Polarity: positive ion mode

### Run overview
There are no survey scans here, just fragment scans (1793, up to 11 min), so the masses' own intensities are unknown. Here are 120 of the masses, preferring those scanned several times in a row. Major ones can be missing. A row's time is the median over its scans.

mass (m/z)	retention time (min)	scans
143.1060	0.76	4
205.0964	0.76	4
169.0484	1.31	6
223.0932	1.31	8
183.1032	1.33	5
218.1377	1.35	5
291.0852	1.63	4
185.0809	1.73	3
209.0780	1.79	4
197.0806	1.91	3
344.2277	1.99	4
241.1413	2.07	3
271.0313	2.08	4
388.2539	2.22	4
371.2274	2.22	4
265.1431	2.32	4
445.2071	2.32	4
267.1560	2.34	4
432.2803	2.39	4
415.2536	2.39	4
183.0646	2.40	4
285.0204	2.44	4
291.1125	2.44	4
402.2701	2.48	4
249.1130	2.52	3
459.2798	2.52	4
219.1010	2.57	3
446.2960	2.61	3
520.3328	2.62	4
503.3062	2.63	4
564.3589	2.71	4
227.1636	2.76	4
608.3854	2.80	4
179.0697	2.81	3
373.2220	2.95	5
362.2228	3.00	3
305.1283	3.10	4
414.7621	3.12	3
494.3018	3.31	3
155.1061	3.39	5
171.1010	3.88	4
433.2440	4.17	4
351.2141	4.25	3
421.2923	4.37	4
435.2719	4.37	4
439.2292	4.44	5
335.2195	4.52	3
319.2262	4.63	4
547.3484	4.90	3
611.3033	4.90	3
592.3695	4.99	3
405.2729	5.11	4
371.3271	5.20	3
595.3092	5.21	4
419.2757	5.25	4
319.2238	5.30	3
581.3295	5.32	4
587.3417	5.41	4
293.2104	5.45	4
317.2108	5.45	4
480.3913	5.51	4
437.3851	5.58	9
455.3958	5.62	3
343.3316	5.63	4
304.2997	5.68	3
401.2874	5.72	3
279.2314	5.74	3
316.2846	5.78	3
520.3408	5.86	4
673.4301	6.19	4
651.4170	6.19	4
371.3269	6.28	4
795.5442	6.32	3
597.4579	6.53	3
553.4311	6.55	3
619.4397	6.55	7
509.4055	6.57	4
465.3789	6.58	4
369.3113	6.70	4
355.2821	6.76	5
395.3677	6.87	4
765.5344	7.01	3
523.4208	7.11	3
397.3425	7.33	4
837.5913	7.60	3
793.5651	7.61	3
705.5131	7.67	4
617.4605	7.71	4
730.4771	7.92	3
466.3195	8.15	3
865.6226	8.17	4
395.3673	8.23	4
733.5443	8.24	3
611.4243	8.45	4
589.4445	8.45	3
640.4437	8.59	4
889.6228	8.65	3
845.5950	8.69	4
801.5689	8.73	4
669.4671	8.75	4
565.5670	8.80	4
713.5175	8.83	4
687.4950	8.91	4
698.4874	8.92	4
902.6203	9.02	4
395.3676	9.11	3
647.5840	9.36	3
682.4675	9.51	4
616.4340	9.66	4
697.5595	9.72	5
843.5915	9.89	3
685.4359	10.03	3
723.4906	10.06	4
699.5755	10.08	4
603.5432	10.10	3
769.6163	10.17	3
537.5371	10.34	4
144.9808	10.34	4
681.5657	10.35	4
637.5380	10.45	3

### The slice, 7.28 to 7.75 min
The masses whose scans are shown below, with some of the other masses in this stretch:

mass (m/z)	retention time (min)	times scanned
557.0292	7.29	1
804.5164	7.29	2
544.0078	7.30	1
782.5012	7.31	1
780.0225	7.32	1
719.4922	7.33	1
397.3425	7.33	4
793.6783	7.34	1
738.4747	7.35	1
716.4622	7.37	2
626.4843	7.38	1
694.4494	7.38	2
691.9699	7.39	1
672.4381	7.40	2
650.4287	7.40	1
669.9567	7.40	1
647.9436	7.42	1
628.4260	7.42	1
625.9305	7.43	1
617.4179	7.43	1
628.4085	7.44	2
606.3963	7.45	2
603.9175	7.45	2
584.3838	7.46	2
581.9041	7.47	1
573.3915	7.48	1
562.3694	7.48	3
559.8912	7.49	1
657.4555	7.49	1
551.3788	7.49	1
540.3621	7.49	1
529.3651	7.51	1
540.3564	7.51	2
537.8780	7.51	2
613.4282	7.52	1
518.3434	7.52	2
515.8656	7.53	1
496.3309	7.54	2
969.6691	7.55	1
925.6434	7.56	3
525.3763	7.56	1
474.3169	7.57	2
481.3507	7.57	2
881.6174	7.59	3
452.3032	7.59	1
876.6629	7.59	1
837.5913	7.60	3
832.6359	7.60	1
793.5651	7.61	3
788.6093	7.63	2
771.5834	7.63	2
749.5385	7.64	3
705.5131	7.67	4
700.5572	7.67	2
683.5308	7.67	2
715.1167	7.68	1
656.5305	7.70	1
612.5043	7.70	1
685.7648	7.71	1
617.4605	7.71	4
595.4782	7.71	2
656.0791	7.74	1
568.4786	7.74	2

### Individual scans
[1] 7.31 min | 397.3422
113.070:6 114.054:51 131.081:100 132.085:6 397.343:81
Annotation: C23H45N2O3+; most likely C23H44N2O3 as [M+H]+. No structure assigned. (p = 0.79).
Annotated peaks: 113.070 C5H9N2O+; 114.054 C5H8NO2+; 131.081 C5H11N2O2+; 397.343 C23H45N2O3+ precursor
Structure candidates for C23H44N2O3 [M+H]+, most likely first: CCCCCCCCCCCCCCCCCC(=O)NCCN1CCOC1=O (in silico) 0.16; not listed 0.84

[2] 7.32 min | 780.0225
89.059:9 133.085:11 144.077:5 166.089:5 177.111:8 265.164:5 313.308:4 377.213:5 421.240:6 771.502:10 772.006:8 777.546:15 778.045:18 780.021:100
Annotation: Fragments with one fitting formula: 89.059 C4H9O2+. Possible markers: 89.059 (polyethylene glycol unit).

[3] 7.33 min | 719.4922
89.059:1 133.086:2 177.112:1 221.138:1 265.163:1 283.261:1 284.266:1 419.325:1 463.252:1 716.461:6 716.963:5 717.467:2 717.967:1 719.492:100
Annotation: Ion formula probably C36H72NaO12+.

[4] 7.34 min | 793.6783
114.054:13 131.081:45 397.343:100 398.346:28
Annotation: Elutes with scan 1, and together they fit one molecule, C23H44N2O3, as [M+H]+ there and [2M+H]+ here. That would make the ion C46H89N4O6+.
Annotated peaks: 114.054 C5H8NO2+; 131.081 C5H11N2O2+; 397.343 C23H45N2O3+

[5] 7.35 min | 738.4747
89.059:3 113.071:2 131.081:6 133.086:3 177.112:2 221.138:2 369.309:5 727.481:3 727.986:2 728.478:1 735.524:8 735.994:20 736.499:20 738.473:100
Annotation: Fragments with one fitting formula: 133.086 C6H13O3+, 131.081 C5H11N2O2+, 113.071 C5H9N2O+, 89.059 C4H9O2+. Possible markers: 133.086 (polyethylene glycol unit).

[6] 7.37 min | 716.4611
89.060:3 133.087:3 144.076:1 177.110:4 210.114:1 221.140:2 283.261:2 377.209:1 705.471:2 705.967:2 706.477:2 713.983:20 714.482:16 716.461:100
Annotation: Ion formula probably C34H70NO12S+. A better scan would help confirm this.

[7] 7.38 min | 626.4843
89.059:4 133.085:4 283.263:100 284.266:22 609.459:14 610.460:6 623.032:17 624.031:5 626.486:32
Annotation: [M+NH4]+ of C32H64O10; probably CCCCCCCCCCCCCCCC(=O)OCCOCCOCCOCCOCCOCCOCCOCCO or a near isomer. (p = 0.70). Likely class: Fatty Acyls.
Annotated peaks: 89.059 C4H9O2+; 133.085 C6H13O3+; 283.263 C18H35O2+; 626.486 C32H68NO10+ precursor

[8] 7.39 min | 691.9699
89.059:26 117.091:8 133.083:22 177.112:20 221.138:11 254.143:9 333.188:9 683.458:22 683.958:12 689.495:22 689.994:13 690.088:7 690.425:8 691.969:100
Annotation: Fragments with one fitting formula: 117.091 C6H13O2+, 89.059 C4H9O2+. Possible markers: 89.059 (polyethylene glycol unit).

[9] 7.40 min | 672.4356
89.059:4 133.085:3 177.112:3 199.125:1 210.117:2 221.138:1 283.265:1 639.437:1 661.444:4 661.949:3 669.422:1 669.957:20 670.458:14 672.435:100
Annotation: Fragments with one fitting formula: 133.085 C6H13O3+, 89.059 C4H9O2+. Possible markers: 89.059 (polyethylene glycol unit).

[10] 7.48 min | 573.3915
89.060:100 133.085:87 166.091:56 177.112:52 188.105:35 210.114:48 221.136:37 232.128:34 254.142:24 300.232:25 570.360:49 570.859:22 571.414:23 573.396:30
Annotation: Fragments with one fitting formula: 133.085 C6H13O3+, 89.060 C4H9O2+. Possible markers: 133.085 (polyethylene glycol unit), 89.060 (polyethylene glycol unit).

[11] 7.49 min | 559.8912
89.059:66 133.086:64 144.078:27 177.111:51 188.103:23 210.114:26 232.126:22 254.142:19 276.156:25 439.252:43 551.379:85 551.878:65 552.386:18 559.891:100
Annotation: Fragments with one fitting formula: 133.086 C6H13O3+, 89.059 C4H9O2+. Possible markers: 133.086 (polyethylene glycol unit), 89.059 (polyethylene glycol unit).

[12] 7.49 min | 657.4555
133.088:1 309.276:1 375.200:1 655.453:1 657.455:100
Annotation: [M+Na]+ of C34H66O10; a weak lead is CCCCCCCCC=CCCCCCCCC(=O)OCCOCCOCCOCCOCCOCCOCCOCCO or something close to it. (p = 0.61). Likely class: Fatty Acyls. A better scan would help confirm this.
Annotated peaks: 309.276 C18H38NaO2+; 375.200 C18H31O8+; 657.455 C34H66NaO10+ precursor

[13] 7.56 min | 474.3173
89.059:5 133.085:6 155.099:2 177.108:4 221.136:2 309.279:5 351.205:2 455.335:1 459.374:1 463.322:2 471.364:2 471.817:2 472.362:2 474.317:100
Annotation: Fragments with one fitting formula: 133.085 C6H13O3+, 89.059 C4H9O2+. Possible markers: 133.085 (polyethylene glycol unit), 89.059 (polyethylene glycol unit).

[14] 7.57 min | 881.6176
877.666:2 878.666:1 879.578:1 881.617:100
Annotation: The ion is C44H90NaO15+. This ion alone may not settle the call.

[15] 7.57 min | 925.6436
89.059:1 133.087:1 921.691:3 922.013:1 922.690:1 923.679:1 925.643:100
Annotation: Ion formula probably C46H94NaO16+. This ion alone may not settle the call.

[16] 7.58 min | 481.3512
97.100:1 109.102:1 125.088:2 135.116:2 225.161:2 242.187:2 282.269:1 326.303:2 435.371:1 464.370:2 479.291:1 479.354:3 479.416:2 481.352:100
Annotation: Fragments with one fitting formula: 135.116 C10H15+, 97.100 C7H13+.

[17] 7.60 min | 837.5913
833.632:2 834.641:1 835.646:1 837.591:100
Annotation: Ion formula probably C42H86NaO14+. This ion alone may not settle the call.

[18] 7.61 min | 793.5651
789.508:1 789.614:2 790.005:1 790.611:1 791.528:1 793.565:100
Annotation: Ion formula probably C40H82NaO13+. This ion alone may not settle the call.

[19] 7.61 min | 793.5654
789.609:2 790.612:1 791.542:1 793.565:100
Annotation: Ion formula probably C40H82NaO13+. This ion alone may not settle the call.

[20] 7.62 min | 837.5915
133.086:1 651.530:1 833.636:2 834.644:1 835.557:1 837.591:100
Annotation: Ion formula probably C42H86NaO14+. This ion alone may not settle the call.

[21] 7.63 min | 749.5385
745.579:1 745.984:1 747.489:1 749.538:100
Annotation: Ion formula probably C38H78NaO12+. This ion alone may not settle the call.

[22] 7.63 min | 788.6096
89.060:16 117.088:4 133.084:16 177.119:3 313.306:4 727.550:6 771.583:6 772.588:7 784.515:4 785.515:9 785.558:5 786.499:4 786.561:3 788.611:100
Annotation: C40H86NO13+; most likely C40H82O13 as [M+NH4]+. No structure assigned.

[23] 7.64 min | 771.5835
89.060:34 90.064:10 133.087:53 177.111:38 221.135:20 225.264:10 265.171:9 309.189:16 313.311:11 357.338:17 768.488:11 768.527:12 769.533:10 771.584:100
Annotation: Elutes with scan 22, and together they fit one molecule, C40H82O13, as [M+NH4]+ there and [M+H]+ here. That would make the ion C40H83O13+.

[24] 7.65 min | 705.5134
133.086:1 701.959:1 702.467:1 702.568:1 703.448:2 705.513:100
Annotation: Ion formula probably C36H74NaO11+. This ion alone may not settle the call.

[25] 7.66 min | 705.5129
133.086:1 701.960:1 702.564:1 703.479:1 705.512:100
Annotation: Ion formula probably C36H74NaO11+. This ion alone may not settle the call.

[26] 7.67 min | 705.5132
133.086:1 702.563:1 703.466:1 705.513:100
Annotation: Ion formula probably C36H74NaO11+. This ion alone may not settle the call.

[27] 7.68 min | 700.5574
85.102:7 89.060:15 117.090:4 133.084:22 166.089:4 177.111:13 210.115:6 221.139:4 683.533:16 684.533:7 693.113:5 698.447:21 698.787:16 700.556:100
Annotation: Ion formula probably C36H78NO11+. A better scan would help confirm this.

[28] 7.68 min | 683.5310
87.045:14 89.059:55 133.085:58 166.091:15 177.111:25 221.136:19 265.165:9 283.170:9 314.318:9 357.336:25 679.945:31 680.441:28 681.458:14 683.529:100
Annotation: C36H75O11+; most likely C36H74O11 as [M+H]+. No structure assigned. (p = 0.85). Likely class: Organooxygen compounds.
Annotated peaks: 89.059 C4H9O2+; 133.085 C6H13O3+; 357.336 C22H45O3+; 683.529 C36H75O11+ precursor
Structure candidates for C36H74O11 [M+H]+, most likely first: CCCCCCCCCCCCCCCCOCCOCCOCCOCCOCCOCCOCCOCCOCCOCCO 0.49; not listed 0.51

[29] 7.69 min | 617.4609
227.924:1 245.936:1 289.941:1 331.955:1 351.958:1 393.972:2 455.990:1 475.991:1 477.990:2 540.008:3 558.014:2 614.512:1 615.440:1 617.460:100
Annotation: The ion is C32H66NaO9+. This ion alone may not settle the call.

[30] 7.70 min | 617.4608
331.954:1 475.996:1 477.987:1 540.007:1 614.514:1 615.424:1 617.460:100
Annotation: Ion formula probably C32H66NaO9+. This ion alone may not settle the call.

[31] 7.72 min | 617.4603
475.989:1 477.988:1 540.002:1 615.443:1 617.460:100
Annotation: Ion formula probably C32H66NaO9+. This ion alone may not settle the call.

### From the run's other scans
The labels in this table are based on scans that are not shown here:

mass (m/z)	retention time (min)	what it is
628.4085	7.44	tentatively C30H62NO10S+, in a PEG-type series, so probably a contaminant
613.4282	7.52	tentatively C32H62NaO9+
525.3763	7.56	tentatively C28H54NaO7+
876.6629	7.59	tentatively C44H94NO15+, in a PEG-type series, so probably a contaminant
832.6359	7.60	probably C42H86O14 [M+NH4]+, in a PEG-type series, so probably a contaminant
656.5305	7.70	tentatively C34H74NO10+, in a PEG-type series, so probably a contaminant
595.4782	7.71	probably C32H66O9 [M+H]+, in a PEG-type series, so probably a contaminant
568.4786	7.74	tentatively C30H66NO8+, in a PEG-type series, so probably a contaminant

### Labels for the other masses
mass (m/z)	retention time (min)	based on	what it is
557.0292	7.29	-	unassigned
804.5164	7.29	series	likely a PEG-type polymer or detergent, in a series 44.026 Da apart in neutral mass
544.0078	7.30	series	likely a PEG-type polymer or detergent, in a series 44.026 Da apart in neutral mass
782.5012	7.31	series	likely a PEG-type polymer or detergent, in a series 44.026 Da apart in neutral mass
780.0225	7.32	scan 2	unassigned
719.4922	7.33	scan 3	tentatively C36H72NaO12+
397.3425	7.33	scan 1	probably C23H44N2O3 [M+H]+
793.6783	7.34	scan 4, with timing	probably [2M+H]+ of the molecule that gives 397.3425 (C23H44N2O3)
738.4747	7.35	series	likely a PEG-type polymer or detergent, in a series 44.026 Da apart in neutral mass
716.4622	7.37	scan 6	tentatively C34H70NO12S+, in a PEG-type series, so probably a contaminant
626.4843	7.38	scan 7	likely CCCCCCCCCCCCCCCC(=O)OCCOCCOCCOCCOCCOCCOCCOCCO or an isomer, C32H64O10 [M+NH4]+, usually a lab contaminant
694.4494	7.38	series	likely a PEG-type polymer or detergent, in a series 44.026 Da apart in neutral mass
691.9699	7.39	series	likely a PEG-type polymer or detergent, in a series 44.026 Da apart in neutral mass
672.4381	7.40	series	likely a PEG-type polymer or detergent, in a series 44.026 Da apart in neutral mass
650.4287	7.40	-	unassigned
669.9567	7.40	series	likely a PEG-type polymer or detergent, in a series 44.026 Da apart in neutral mass
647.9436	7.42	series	likely a PEG-type polymer or detergent, in a series 44.026 Da apart in neutral mass
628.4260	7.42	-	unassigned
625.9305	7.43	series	likely a PEG-type polymer or detergent, in a series 44.026 Da apart in neutral mass
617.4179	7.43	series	likely a PEG-type polymer or detergent, in a series 44.026 Da apart in neutral mass
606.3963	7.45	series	likely a PEG-type polymer or detergent, in a series 44.026 Da apart in neutral mass
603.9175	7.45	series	likely a PEG-type polymer or detergent, in a series 44.026 Da apart in neutral mass
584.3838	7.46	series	likely a PEG-type polymer or detergent, in a series 44.026 Da apart in neutral mass
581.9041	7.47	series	likely a PEG-type polymer or detergent, in a series 44.026 Da apart in neutral mass
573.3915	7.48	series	likely a PEG-type polymer or detergent, in a series 44.026 Da apart in neutral mass
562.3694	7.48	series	likely a PEG-type polymer or detergent, in a series 44.026 Da apart in neutral mass
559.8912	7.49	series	likely a PEG-type polymer or detergent, in a series 44.026 Da apart in neutral mass
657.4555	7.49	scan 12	tentatively CCCCCCCCC=CCCCCCCCC(=O)OCCOCCOCCOCCOCCOCCOCCOCCO or an isomer, C34H66O10 [M+Na]+, usually a lab contaminant
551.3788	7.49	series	likely a PEG-type polymer or detergent, in a series 44.026 Da apart in neutral mass
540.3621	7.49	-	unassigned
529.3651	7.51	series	likely a PEG-type polymer or detergent, in a series 44.026 Da apart in neutral mass
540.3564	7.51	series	likely a PEG-type polymer or detergent, in a series 44.026 Da apart in neutral mass
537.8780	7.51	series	likely a PEG-type polymer or detergent, in a series 44.026 Da apart in neutral mass
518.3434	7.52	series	likely a PEG-type polymer or detergent, in a series 44.026 Da apart in neutral mass
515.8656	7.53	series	likely a PEG-type polymer or detergent, in a series 44.026 Da apart in neutral mass
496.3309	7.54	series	likely a PEG-type polymer or detergent, in a series 44.026 Da apart in neutral mass
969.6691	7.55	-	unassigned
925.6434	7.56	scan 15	tentatively C46H94NaO16+
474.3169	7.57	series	likely a PEG-type polymer or detergent, in a series 44.026 Da apart in neutral mass
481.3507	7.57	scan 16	unassigned
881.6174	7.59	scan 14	probably C44H90NaO15+
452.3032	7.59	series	likely a PEG-type polymer or detergent, in a series 44.026 Da apart in neutral mass
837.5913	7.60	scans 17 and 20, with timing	probably [M+Na]+ of the molecule that gives 832.6359 (C42H86O14), in a PEG-type series, so probably a contaminant
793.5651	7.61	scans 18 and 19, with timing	probably [M+Na]+ of the molecule that gives 771.5834 (C40H82O13), in a PEG-type series, so probably a contaminant
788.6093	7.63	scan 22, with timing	probably [M+NH4]+ of the molecule that gives 771.5834 (C40H82O13), in a PEG-type series, so probably a contaminant
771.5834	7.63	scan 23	probably C40H82O13 [M+H]+, in a PEG-type series, so probably a contaminant
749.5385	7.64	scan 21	tentatively C38H78NaO12+
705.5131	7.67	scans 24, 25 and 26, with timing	probably [M+Na]+ of the molecule that gives 683.5308 (C36H74O11), in a PEG-type series, so probably a contaminant
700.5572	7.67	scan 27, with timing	probably [M+NH4]+ of the molecule that gives 683.5308 (C36H74O11), in a PEG-type series, so probably a contaminant
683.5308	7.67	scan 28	probably C36H74O11 [M+H]+, in a PEG-type series, so probably a contaminant
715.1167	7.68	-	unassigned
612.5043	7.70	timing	probably [M+NH4]+ of the molecule that gives 595.4782 (C32H66O9), in a PEG-type series, so probably a contaminant
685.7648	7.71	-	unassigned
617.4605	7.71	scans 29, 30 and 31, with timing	probably [M+Na]+ of the molecule that gives 595.4782 (C32H66O9), in a PEG-type series, so probably a contaminant
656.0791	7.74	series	likely a PEG-type polymer or detergent, in a series 44.026 Da apart in neutral mass

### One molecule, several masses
- At 7.33 min, 2 masses probably come from one molecule, C23H44N2O3: 397.3425 [M+H]+ and 793.6783 [2M+H]+.
- At 7.60 min, 2 masses probably come from one molecule, C42H86O14, in a PEG-type series, so probably a contaminant: 832.6359 [M+NH4]+ and 837.5913 [M+Na]+.
- At 7.63 min, 3 masses probably come from one molecule, C40H82O13, in a PEG-type series, so probably a contaminant: 771.5834 [M+H]+, 793.5651 [M+Na]+ and 788.6093 [M+NH4]+.
- At 7.67 min, 3 masses probably come from one molecule, C36H74O11, in a PEG-type series, so probably a contaminant: 683.5308 [M+H]+, 705.5131 [M+Na]+ and 700.5572 [M+NH4]+.
- At 7.71 min, 3 masses probably come from one molecule, C32H66O9, in a PEG-type series, so probably a contaminant: 595.4782 [M+H]+, 617.4605 [M+Na]+ and 612.5043 [M+NH4]+.